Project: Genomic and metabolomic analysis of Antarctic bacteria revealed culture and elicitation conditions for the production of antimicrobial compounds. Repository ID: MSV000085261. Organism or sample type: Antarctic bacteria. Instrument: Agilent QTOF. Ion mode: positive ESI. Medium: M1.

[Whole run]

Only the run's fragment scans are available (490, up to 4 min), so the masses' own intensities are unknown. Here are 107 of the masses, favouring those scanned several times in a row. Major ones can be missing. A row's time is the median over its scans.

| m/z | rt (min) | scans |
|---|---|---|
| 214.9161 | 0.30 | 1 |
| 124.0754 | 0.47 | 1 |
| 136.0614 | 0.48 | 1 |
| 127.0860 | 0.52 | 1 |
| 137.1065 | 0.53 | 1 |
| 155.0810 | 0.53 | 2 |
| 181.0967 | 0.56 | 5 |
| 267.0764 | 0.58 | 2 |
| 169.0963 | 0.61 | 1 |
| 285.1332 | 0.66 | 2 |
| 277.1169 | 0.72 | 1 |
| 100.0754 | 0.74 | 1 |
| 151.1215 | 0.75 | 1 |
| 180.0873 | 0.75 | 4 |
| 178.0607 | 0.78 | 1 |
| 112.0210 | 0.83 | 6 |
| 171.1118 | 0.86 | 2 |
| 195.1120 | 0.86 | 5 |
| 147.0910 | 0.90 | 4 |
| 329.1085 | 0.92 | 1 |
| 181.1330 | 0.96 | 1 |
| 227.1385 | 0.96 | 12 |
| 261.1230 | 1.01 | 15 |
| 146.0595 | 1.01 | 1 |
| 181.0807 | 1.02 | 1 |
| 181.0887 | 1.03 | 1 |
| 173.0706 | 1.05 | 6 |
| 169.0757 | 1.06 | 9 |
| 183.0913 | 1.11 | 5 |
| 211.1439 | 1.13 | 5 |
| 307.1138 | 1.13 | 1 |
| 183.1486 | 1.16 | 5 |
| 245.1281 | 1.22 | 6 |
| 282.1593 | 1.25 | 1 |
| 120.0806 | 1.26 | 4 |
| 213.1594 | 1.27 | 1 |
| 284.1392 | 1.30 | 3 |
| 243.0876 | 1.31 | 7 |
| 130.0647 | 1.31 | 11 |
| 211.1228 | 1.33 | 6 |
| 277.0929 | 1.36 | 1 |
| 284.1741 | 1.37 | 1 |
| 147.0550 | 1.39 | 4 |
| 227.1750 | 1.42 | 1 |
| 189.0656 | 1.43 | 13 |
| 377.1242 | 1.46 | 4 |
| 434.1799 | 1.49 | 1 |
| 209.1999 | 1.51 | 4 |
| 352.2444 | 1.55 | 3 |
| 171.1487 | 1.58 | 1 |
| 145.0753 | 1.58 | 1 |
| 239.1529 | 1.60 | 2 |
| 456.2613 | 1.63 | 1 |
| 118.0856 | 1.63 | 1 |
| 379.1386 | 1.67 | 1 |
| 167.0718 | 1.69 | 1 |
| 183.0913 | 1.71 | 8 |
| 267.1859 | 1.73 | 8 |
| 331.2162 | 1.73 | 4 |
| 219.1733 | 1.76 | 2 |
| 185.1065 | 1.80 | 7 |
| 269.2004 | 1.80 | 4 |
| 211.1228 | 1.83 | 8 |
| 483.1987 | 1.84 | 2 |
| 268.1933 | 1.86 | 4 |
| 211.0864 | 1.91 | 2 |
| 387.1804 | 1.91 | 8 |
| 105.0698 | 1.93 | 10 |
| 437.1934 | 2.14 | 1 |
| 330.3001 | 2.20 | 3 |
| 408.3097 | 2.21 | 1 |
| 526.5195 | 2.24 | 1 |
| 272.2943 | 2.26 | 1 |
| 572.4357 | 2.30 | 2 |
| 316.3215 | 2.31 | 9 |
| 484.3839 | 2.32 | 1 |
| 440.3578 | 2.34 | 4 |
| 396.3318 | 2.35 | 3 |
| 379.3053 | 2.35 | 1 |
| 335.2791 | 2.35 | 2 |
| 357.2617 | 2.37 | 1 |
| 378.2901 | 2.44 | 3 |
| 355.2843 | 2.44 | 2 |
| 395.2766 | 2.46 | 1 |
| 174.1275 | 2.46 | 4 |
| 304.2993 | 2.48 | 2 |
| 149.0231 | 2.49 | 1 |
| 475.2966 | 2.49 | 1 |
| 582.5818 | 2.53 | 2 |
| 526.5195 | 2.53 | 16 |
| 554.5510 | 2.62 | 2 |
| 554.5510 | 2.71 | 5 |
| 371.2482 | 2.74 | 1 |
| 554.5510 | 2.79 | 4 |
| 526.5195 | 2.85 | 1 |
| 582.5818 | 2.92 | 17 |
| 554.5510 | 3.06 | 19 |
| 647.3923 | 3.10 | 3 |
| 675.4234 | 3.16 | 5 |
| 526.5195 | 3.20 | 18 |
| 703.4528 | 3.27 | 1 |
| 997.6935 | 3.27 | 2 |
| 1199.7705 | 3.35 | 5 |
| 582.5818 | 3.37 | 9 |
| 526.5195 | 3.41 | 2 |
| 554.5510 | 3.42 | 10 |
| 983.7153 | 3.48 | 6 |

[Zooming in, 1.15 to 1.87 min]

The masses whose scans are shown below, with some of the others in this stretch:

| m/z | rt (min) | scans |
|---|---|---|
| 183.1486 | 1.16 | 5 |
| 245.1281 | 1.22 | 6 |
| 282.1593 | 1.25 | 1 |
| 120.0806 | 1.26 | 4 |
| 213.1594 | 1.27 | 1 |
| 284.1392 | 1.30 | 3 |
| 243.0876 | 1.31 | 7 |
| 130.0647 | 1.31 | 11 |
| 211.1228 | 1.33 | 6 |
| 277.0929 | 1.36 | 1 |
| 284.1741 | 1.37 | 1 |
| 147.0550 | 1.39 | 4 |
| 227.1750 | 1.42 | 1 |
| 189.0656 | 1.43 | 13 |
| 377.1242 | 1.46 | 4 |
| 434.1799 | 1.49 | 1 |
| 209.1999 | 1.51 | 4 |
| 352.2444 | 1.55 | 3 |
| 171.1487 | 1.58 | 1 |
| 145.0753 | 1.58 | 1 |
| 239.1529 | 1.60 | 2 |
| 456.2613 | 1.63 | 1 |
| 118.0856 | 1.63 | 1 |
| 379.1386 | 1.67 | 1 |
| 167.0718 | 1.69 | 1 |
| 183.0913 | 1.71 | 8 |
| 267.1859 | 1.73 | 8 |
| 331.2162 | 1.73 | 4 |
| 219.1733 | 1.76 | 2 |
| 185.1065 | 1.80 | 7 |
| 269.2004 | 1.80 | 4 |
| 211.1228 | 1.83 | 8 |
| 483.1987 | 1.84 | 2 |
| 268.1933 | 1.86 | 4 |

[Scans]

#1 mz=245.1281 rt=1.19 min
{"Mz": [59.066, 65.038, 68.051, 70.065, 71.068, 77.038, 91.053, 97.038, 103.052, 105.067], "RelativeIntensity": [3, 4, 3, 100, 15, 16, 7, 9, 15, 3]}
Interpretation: Tentatively cyclo(L-Phe-D-Pro), O=C1NC(Cc2ccccc2)C(=O)N2CCCC12 or a related isomer (C14H16N2O2, [M+H]+). Confidence 0.69.
Peaks:
  70.065: C4H8N+
  77.038: C6H5+
  91.053: C7H7+
  97.038: C4H5N2O+

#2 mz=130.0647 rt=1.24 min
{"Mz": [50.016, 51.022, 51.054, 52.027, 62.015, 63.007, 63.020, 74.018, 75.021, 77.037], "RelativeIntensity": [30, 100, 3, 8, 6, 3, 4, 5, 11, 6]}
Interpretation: [M+H]+, C9H7N, c1ccc2ncccc2c1, Quinoline [level 2]. Compound class: Organoheterocyclic compounds > Quinolines and derivatives.
Peaks:
  51.022: C4H3+ (C5H5N lost)

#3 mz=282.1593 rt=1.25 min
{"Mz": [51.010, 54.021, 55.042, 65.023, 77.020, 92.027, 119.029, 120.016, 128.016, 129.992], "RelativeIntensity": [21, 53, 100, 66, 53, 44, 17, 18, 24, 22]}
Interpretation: Ion formula C17H20N3O+; adduct and structure open. This scan alone may not settle the call. Some main peaks are unassigned, so the spectrum may be mixed.

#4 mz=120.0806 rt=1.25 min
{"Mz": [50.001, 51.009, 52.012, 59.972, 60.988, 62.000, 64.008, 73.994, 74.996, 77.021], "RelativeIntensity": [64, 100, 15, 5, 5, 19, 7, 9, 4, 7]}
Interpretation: Ion formula C8H10N+; adduct and structure open. Confidence 0.99.
Peaks:
  50.001: C3N+ (C5H10 lost)

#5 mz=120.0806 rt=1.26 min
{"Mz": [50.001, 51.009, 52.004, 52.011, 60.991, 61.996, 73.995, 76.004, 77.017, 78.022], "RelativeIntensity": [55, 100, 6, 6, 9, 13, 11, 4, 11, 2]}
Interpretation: Ion formula C8H10N+; adduct and structure open. Confidence 0.99.
Peaks:
  50.001: C3N+ (C5H10 lost)

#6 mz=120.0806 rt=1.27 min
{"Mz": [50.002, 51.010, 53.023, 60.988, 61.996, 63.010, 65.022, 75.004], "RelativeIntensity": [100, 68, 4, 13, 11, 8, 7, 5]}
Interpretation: Ion formula C8H10N+; adduct and structure open. Confidence 0.99.
Peaks:
  50.002: C3N+ (C5H10 lost)

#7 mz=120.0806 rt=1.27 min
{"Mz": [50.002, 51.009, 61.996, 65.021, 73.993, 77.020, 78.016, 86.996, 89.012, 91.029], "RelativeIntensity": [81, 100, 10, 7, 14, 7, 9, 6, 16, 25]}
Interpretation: Ion formula C8H10N+; adduct and structure open. Confidence 0.99.
Peaks:
  50.002: C3N+ (C5H10 lost)

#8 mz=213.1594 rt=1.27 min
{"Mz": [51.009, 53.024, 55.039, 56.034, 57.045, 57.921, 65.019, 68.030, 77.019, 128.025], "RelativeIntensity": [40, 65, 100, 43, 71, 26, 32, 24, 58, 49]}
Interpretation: Tentative composition C11H21N2O2+. This scan alone may not settle the call. Some main peaks are unassigned, so the spectrum may be mixed.

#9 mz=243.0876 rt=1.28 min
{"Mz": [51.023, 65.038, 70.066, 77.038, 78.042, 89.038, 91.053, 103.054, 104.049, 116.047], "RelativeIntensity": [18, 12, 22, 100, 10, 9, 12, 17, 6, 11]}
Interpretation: Formula C12H10N4O2, ion [M+H]+. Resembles lumichrome (Cc1cc2nc3[nH]c(=O)[nH]c(=O)c3nc2cc1C) but not peak for peak; possibly an isomer. Belongs to Pteridines and derivatives.
Peaks:
  51.023: C4H3+
  65.038: C5H5+
  77.038: C6H5+
  89.038: C7H5+
  91.053: C7H7+
  103.054: C8H7+
  104.049: C7H6N+

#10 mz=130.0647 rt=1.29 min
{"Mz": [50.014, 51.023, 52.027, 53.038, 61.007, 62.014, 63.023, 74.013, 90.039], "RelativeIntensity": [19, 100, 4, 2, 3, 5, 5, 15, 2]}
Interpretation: Quinoline, C9H7N, [M+H]+, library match (level 2). SMILES c1ccc2ncccc2c1 Stereochemistry is not determined. Class: Quinolines and derivatives.
Peaks:
  51.023: C4H3+ (C5H5N lost)
  63.023: C5H3+ (C4H5N lost)

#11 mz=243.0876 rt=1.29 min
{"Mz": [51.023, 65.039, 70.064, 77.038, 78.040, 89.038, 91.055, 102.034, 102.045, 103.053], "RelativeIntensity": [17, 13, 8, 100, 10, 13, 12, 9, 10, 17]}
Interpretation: Level 3: C12H10N4O2 | [M+H]+ | lumichrome or isomer | Cc1cc2nc3[nH]c(=O)[nH]c(=O)c3nc2cc1C. Class: Pteridines and derivatives.
Peaks:
  51.023: C4H3+
  65.039: C5H5+
  77.038: C6H5+
  89.038: C7H5+
  91.055: C7H7+
  102.034: C7H4N+
  103.053: C8H7+

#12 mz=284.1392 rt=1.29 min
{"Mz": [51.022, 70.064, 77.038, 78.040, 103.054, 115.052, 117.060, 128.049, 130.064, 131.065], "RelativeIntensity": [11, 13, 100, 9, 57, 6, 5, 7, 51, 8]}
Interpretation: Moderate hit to cyclo(L-Trp-L-Pro), O=C1NC(Cc2c[nH]c3ccccc23)C(=O)N2CCCC12; C16H17N3O2 as [M+H]+. The formula is firmer than the structure. Class: Organic acids and derivatives > Carboxylic acids and derivatives.
Peaks:
  51.022: C4H3+
  70.064: C4H8N+
  77.038: C6H5+
  103.054: C8H7+
  128.049: C9H6N+
  130.064: C9H8N+

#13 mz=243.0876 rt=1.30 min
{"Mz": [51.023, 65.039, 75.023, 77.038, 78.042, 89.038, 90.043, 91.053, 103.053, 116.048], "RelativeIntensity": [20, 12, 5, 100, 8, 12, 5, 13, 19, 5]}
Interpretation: C12H10N4O2, seen as [M+H]+. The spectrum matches lumichrome, O=c1[nH]c(=O)c2nc3cc(C)c(C)cc3nc2[nH]1 (MSI level 2). Compound class: Pteridines and derivatives.
Peaks:
  51.023: C4H3+
  65.039: C5H5+
  77.038: C6H5+ phenyl
  89.038: C7H5+
  91.053: C7H7+
  103.053: C8H7+
  116.048: C8H6N+

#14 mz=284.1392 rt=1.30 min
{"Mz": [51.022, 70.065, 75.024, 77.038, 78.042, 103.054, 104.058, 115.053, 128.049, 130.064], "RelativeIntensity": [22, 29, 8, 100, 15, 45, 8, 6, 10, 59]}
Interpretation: Level 3: C16H17N3O2 | [M+H]+ | cyclo(L-Trp-L-Pro) or isomer | O=C1NC(Cc2c[nH]c3ccccc23)C(=O)N2CCCC12. Compound class: Carboxylic acids and derivatives.
Peaks:
  51.022: C4H3+
  70.065: C4H8N+
  77.038: C6H5+
  103.054: C8H7+
  115.053: C9H7+
  128.049: C9H6N+
  130.064: C9H8N+

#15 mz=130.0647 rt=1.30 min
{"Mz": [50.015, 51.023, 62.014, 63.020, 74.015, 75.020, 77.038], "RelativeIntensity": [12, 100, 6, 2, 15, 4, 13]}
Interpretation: [M+H]+, C9H7N, c1ccc2ncccc2c1, Quinoline [level 2]. Belongs to Organoheterocyclic compounds > Quinolines and derivatives.
Peaks:
  51.023: C4H3+ (C5H5N lost)
  77.038: C6H5+ phenyl

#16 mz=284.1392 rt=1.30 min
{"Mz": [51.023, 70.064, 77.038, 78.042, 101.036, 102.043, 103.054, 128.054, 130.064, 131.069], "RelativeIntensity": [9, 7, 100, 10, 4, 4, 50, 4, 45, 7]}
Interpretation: [M+H]+ of C16H17N3O2. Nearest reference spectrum cyclo(L-Trp-L-Pro), O=C1NC(Cc2c[nH]c3ccccc23)C(=O)N2CCCC12; the fit is partial, so an isomer is as likely. Belongs to Carboxylic acids and derivatives.
Peaks:
  51.023: C4H3+
  70.064: C4H8N+
  77.038: C6H5+
  103.054: C8H7+
  130.064: C9H8N+

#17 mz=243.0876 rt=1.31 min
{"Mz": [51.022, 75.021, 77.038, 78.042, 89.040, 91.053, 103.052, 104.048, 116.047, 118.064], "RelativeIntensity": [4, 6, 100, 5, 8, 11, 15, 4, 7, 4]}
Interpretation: Tentative: lumichrome (C12H10N4O2, [M+H]+), Cc1cc2nc3[nH]c(=O)[nH]c(=O)c3nc2cc1C, or a close isomer. (Organoheterocyclic compounds / Pteridines and derivatives).
Peaks:
  51.022: C4H3+
  77.038: C6H5+
  91.053: C7H7+
  103.052: C8H7+
  104.048: C7H6N+
  118.064: C8H8N+

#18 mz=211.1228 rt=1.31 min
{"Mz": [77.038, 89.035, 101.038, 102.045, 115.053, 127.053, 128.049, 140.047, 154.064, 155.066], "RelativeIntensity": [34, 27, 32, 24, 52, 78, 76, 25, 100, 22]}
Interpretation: Likely formula C14H14N2 ([M+H]+, ion C14H15N2+). Confidence 0.96.
Peaks:
  77.038: C6H5+
  101.038: C8H5+
  115.053: C9H7+ (C5H8N2 lost)
  127.053: C10H7+ (C4H8N2 lost)
  128.049: C9H6N+ (C5H9N lost)
  154.064: C11H8N+ (C3H7N lost)
Structure candidates for C14H14N2 [M+H]+, most likely first:
  1-propyl-9H-pyrido[3,4-b]indole, CCCc1nccc2c1[nH]c1ccccc12, p=41%
  something else, p=59%

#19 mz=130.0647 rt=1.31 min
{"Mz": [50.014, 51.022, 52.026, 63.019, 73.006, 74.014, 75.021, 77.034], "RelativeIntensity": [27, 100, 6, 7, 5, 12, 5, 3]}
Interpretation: [M+H]+ of Quinoline (C9H7N); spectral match. c1ccc2ncccc2c1. Belongs to Quinolines and derivatives.
Peaks:
  51.022: C4H3+ (C5H5N lost)

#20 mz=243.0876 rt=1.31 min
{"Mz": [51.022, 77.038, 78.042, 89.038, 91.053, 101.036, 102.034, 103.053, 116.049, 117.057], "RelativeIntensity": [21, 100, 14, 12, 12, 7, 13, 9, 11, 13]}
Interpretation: Formula C12H10N4O2, ion [M+H]+. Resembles lumichrome (Cc1cc2nc3[nH]c(=O)[nH]c(=O)c3nc2cc1C) but not peak for peak; possibly an isomer. Compound class: Pteridines and derivatives.
Peaks:
  51.022: C4H3+
  77.038: C6H5+
  89.038: C7H5+
  91.053: C7H7+
  102.034: C7H4N+
  103.053: C8H7+
  116.049: C8H6N+

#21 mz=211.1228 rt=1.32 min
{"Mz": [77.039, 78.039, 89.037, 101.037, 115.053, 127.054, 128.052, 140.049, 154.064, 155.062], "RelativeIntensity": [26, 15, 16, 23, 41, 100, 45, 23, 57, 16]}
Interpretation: Likely formula C14H14N2 ([M+H]+, ion C14H15N2+). Confidence 0.95.
Peaks:
  77.039: C6H5+
  89.037: C7H5+
  101.037: C8H5+
  115.053: C9H7+ (C5H8N2 lost)
  127.054: C10H7+ (C4H8N2 lost)
  140.049: C10H6N+ (C4H9N lost)
  154.064: C11H8N+ (C3H7N lost)
Structure candidates for C14H14N2 [M+H]+, most likely first:
  1-propyl-9H-pyrido[3,4-b]indole, CCCc1nccc2c1[nH]c1ccccc12, p=41%
  something else, p=59%

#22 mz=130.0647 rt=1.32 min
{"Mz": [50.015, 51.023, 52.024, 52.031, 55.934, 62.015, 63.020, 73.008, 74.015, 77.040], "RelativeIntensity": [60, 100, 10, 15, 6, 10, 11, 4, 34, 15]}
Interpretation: C9H7N, seen as [M+H]+. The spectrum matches Quinoline, c1ccc2ncccc2c1 (MSI level 2). Class: Quinolines and derivatives.
Peaks:
  51.023: C4H3+ (C5H5N lost)

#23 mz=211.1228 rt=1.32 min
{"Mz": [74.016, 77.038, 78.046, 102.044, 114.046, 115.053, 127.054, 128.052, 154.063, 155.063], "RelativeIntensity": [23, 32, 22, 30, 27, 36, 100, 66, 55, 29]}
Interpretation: Likely formula C14H14N2 ([M+H]+, ion C14H15N2+). Confidence 0.94.
Peaks:
  77.038: C6H5+
  115.053: C9H7+ (C5H8N2 lost)
  127.054: C10H7+ (C4H8N2 lost)
  154.063: C11H8N+ (C3H7N lost)
Structure candidates for C14H14N2 [M+H]+, most likely first:
  1-propyl-9H-pyrido[3,4-b]indole, CCCc1nccc2c1[nH]c1ccccc12, p=41%
  something else, p=59%

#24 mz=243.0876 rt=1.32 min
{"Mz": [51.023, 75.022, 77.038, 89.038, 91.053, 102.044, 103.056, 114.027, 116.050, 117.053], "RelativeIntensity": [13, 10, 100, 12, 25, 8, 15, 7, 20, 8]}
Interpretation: Level 3: C12H10N4O2 | [M+H]+ | lumichrome or isomer | Cc1cc2nc3[nH]c(=O)[nH]c(=O)c3nc2cc1C. (Pteridines and derivatives).
Peaks:
  51.023: C4H3+
  77.038: C6H5+
  89.038: C7H5+
  91.053: C7H7+
  116.050: C8H6N+

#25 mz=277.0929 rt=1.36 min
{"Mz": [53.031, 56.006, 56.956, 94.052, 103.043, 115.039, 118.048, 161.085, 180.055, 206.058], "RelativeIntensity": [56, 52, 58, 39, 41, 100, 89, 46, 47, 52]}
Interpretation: Mass differences fit C6H10O5 to 115.039. Low-mass fragments fit 118.048 C4H8NO3+.

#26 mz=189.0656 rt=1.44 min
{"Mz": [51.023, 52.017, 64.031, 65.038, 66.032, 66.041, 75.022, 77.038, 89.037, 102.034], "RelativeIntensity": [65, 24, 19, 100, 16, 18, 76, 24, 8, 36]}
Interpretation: Ion formula C10H9N2O2+; adduct and structure open. Confidence 1.00.
Peaks:
  51.023: C4H3+
  52.017: C3H2N+
  65.038: C5H5+
  66.032: C4H4N+
  77.038: C6H5+
  89.037: C7H5+
  102.034: C7H4N+ (C3H5NO2 lost)

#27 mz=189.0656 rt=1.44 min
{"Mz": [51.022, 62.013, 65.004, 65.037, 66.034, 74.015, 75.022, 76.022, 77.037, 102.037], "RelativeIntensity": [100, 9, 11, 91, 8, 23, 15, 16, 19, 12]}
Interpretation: Likely formula C10H8N2O2 ([M+H]+, ion C10H9N2O2+). Confidence 0.97.
Peaks:
  51.022: C4H3+
  65.037: C5H5+
  66.034: C4H4N+
  77.037: C6H5+
Structure candidates for C10H8N2O2 [M+H]+, most likely first:
  6-hydroxy-2-phenylpyridazin-3-one, O=c1ccc(O)nn1-c1ccccc1, p=18%
  2-Acetyl-4(3H)-quinazolinone, CC(=O)c1nc2ccccc2c(=O)[nH]1, p=6%
  something else, p=76%

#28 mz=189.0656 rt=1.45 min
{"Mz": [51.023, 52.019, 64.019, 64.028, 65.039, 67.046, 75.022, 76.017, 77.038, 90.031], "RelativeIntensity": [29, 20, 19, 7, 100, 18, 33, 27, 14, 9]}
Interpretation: Likely formula C10H8N2O2 ([M+H]+, ion C10H9N2O2+). Confidence 0.95.
Peaks:
  51.023: C4H3+
  52.019: C3H2N+
  64.019: C4H2N+
  65.039: C5H5+
  77.038: C6H5+
Structure candidates for C10H8N2O2 [M+H]+, most likely first:
  6-hydroxy-2-phenylpyridazin-3-one, O=c1ccc(O)nn1-c1ccccc1, p=18%
  2-Acetyl-4(3H)-quinazolinone, CC(=O)c1nc2ccccc2c(=O)[nH]1, p=6%
  something else, p=76%

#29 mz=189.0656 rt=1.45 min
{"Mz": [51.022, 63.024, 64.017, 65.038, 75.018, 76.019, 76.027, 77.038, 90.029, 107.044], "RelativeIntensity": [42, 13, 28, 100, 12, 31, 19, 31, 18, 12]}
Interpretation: Likely formula C10H8N2O2 ([M+H]+, ion C10H9N2O2+). Confidence 0.94.
Peaks:
  51.022: C4H3+
  63.024: C5H3+
  64.017: C4H2N+
  65.038: C5H5+
  77.038: C6H5+
Structure candidates for C10H8N2O2 [M+H]+, most likely first:
  6-hydroxy-2-phenylpyridazin-3-one, O=c1ccc(O)nn1-c1ccccc1, p=18%
  2-Acetyl-4(3H)-quinazolinone, CC(=O)c1nc2ccccc2c(=O)[nH]1, p=6%
  something else, p=76%

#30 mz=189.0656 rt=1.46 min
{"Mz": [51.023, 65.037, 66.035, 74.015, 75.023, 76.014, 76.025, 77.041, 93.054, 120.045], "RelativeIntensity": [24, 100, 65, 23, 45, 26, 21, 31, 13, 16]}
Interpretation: Ion formula C10H9N2O2+; adduct and structure open. Confidence 1.00.
Peaks:
  51.023: C4H3+
  65.037: C5H5+
  66.035: C4H4N+
  120.045: C7H6NO+ (C3H3NO lost)

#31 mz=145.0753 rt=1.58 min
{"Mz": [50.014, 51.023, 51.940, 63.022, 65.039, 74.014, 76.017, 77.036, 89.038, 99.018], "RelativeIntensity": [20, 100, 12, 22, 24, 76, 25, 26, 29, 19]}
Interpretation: Likely formula C9H8N2 ([M+H]+, ion C9H9N2+). Confidence 0.92.
Peaks:
  51.023: C4H3+ (C5H6N2 lost)
  63.022: C5H3+ (C4H6N2 lost)
  65.039: C5H5+ (C4H4N2 lost)
  89.038: C7H5+ (C2H4N2 lost)

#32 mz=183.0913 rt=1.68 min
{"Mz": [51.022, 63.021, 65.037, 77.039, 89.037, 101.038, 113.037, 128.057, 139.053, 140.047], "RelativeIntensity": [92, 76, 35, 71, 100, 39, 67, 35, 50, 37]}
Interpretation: Likely formula C12H10N2 ([M+H]+, ion C12H11N2+). Confidence 0.96.
Peaks:
  51.022: C4H3+
  63.021: C5H3+
  65.037: C5H5+
  77.039: C6H5+
  89.037: C7H5+ (C5H6N2 lost)
  101.038: C8H5+ (C4H6N2 lost)
  113.037: C9H5+ (C3H6N2 lost)
  139.053: C11H7+ (CH4N2 lost)
Structure candidates for C12H10N2 [M+H]+, most likely first:
  5,10-dihydrophenazine, c1ccc2c(c1)Nc1ccccc1N2, p=7%
  9H-carbazol-3-amine, Nc1ccc2[nH]c3ccccc3c2c1, p=5%
  something else, p=88%

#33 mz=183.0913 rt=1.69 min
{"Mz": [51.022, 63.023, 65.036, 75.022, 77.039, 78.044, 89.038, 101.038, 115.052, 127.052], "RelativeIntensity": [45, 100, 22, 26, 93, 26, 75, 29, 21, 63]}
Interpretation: Likely formula C12H10N2 ([M+H]+, ion C12H11N2+). Confidence 0.96.
Peaks:
  51.022: C4H3+
  63.023: C5H3+
  77.039: C6H5+
  89.038: C7H5+ (C5H6N2 lost)
  101.038: C8H5+ (C4H6N2 lost)
  127.052: C10H7+ (C2H4N2 lost)
Structure candidates for C12H10N2 [M+H]+, most likely first:
  5,10-dihydrophenazine, c1ccc2c(c1)Nc1ccccc1N2, p=7%
  9H-carbazol-3-amine, Nc1ccc2[nH]c3ccccc3c2c1, p=5%
  something else, p=88%

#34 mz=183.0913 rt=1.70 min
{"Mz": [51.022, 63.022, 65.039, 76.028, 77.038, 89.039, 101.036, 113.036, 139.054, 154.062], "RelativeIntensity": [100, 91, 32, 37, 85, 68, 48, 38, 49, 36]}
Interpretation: Likely formula C12H10N2 ([M+H]+, ion C12H11N2+). Confidence 0.98.
Peaks:
  51.022: C4H3+
  63.022: C5H3+
  65.039: C5H5+
  77.038: C6H5+
  89.039: C7H5+ (C5H6N2 lost)
  139.054: C11H7+ (CH4N2 lost)
Structure candidates for C12H10N2 [M+H]+, most likely first:
  5,10-dihydrophenazine, c1ccc2c(c1)Nc1ccccc1N2, p=7%
  9H-carbazol-3-amine, Nc1ccc2[nH]c3ccccc3c2c1, p=5%
  something else, p=88%

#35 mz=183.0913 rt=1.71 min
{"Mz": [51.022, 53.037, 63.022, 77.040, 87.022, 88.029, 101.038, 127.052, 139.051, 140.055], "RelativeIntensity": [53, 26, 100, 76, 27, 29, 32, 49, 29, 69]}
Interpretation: Likely formula C12H10N2 ([M+H]+, ion C12H11N2+). Confidence 0.94.
Peaks:
  51.022: C4H3+
  53.037: C4H5+
  63.022: C5H3+
  77.040: C6H5+
  101.038: C8H5+ (C4H6N2 lost)
Structure candidates for C12H10N2 [M+H]+, most likely first:
  5,10-dihydrophenazine, c1ccc2c(c1)Nc1ccccc1N2, p=7%
  9H-carbazol-3-amine, Nc1ccc2[nH]c3ccccc3c2c1, p=5%
  something else, p=88%

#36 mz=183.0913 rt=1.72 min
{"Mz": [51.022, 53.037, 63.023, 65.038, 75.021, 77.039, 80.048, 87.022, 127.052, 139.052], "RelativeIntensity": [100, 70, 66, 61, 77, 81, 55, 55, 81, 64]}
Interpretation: Likely formula C12H10N2 ([M+H]+, ion C12H11N2+). Confidence 0.96.
Peaks:
  51.022: C4H3+
  53.037: C4H5+
  63.023: C5H3+
  65.038: C5H5+
  77.039: C6H5+
  80.048: C5H6N+
  127.052: C10H7+ (C2H4N2 lost)
Structure candidates for C12H10N2 [M+H]+, most likely first:
  5,10-dihydrophenazine, c1ccc2c(c1)Nc1ccccc1N2, p=22%
  something else, p=78%

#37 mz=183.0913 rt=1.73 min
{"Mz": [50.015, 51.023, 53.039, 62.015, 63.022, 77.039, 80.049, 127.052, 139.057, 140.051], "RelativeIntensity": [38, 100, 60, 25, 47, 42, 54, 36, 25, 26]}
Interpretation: Likely formula C12H10N2 ([M+H]+, ion C12H11N2+). Confidence 0.95.
Peaks:
  51.023: C4H3+
  53.039: C4H5+
  63.022: C5H3+
  77.039: C6H5+
  80.049: C5H6N+
Structure candidates for C12H10N2 [M+H]+, most likely first:
  5,10-dihydrophenazine, c1ccc2c(c1)Nc1ccccc1N2, p=25%
  4-N-phenylcyclohexa-2,5-diene-1,4-diimine, N=C1C=CC(=Nc2ccccc2)C=C1, p=4%
  9H-carbazol-3-amine, Nc1ccc2[nH]c3ccccc3c2c1, p=4%
  something else, p=67%

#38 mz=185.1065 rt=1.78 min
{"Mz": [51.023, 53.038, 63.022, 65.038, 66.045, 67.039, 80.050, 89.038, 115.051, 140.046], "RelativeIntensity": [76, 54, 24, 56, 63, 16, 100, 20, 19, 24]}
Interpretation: Likely formula C12H12N2 ([M+H]+, ion C12H13N2+). Confidence 0.97.
Peaks:
  51.023: C4H3+
  53.038: C4H5+
  63.022: C5H3+
  65.038: C5H5+
  80.050: C5H6N+
  89.038: C7H5+ (C5H8N2 lost)
Structure candidates for C12H12N2 [M+H]+, most likely first:
  N-Phenyl-1,4-benzenediamine, Nc1ccc(Nc2ccccc2)cc1, p=13%
  2-N-phenylbenzene-1,2-diamine, Nc1ccccc1Nc1ccccc1, p=7%
  something else, p=80%

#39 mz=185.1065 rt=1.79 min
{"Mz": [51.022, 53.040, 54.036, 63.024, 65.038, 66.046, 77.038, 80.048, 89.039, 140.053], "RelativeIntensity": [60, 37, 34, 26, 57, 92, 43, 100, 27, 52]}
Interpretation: Likely formula C12H12N2 ([M+H]+, ion C12H13N2+). Confidence 0.96.
Peaks:
  51.022: C4H3+
  53.040: C4H5+
  65.038: C5H5+
  77.038: C6H5+
  80.048: C5H6N+
  89.039: C7H5+ (C5H8N2 lost)

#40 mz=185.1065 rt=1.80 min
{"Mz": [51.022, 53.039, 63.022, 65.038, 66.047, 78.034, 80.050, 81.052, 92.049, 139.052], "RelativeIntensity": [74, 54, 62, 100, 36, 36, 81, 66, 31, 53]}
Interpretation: Likely formula C12H12N2 ([M+H]+, ion C12H13N2+). Confidence 0.98.
Peaks:
  51.022: C4H3+
  53.039: C4H5+
  63.022: C5H3+
  65.038: C5H5+
  78.034: C5H4N+
  80.050: C5H6N+
  92.049: C6H6N+ (C6H7N lost)
  139.052: C11H7+ (CH6N2 lost)

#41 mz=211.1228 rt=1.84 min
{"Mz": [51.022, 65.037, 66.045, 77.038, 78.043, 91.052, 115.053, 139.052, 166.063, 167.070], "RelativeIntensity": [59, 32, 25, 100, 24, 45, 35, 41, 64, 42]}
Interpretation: Ion formula C14H15N2+; adduct and structure open. Confidence 1.00.
Peaks:
  51.022: C4H3+
  65.037: C5H5+
  77.038: C6H5+
  91.052: C7H7+
  115.053: C9H7+ (C5H8N2 lost)
  139.052: C11H7+ (C3H8N2 lost)
  166.063: C12H8N+ (C2H7N lost)

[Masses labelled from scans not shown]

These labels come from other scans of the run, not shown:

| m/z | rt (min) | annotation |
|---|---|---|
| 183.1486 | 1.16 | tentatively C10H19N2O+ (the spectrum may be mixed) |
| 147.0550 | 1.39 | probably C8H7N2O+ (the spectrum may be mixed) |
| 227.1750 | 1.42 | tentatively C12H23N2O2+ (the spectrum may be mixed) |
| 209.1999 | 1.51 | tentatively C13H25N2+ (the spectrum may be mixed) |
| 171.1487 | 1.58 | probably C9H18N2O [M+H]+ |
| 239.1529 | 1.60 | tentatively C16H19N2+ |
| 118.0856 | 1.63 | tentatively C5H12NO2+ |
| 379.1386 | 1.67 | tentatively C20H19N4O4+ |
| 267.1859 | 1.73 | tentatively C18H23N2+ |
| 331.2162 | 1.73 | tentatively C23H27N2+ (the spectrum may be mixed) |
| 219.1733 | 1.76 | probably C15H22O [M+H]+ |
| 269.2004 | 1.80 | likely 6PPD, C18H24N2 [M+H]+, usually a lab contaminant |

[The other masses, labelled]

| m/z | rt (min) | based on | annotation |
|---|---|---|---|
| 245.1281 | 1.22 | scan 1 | tentatively cyclo(L-Phe-D-Pro) or an isomer, C14H16N2O2 [M+H]+ |
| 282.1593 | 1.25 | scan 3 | probably C17H20N3O+ (the spectrum may be mixed) |
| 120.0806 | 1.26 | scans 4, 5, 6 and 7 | C8H10N+ |
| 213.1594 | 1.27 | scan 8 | tentatively C11H21N2O2+ (the spectrum may be mixed) |
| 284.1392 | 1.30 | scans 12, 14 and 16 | tentatively cyclo(L-Trp-L-Pro) or an isomer, C16H17N3O2 [M+H]+ |
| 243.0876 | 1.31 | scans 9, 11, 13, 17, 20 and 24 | putatively lumichrome, C12H10N4O2 [M+H]+ |
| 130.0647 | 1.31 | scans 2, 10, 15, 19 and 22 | putatively Quinoline, C9H7N [M+H]+ |
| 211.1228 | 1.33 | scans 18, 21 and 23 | probably C14H14N2 [M+H]+ |
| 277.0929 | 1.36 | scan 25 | unassigned |
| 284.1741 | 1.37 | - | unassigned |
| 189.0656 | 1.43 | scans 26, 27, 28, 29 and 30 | probably C10H8N2O2 [M+H]+ |
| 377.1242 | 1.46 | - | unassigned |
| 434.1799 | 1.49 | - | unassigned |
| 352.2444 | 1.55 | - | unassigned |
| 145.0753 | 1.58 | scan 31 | probably C9H8N2 [M+H]+ |
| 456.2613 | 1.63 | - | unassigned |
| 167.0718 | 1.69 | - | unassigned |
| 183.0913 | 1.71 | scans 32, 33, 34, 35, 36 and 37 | probably C12H10N2 [M+H]+ |
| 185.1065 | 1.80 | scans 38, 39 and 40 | probably C12H12N2 [M+H]+ |
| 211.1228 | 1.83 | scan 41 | C14H15N2+ |
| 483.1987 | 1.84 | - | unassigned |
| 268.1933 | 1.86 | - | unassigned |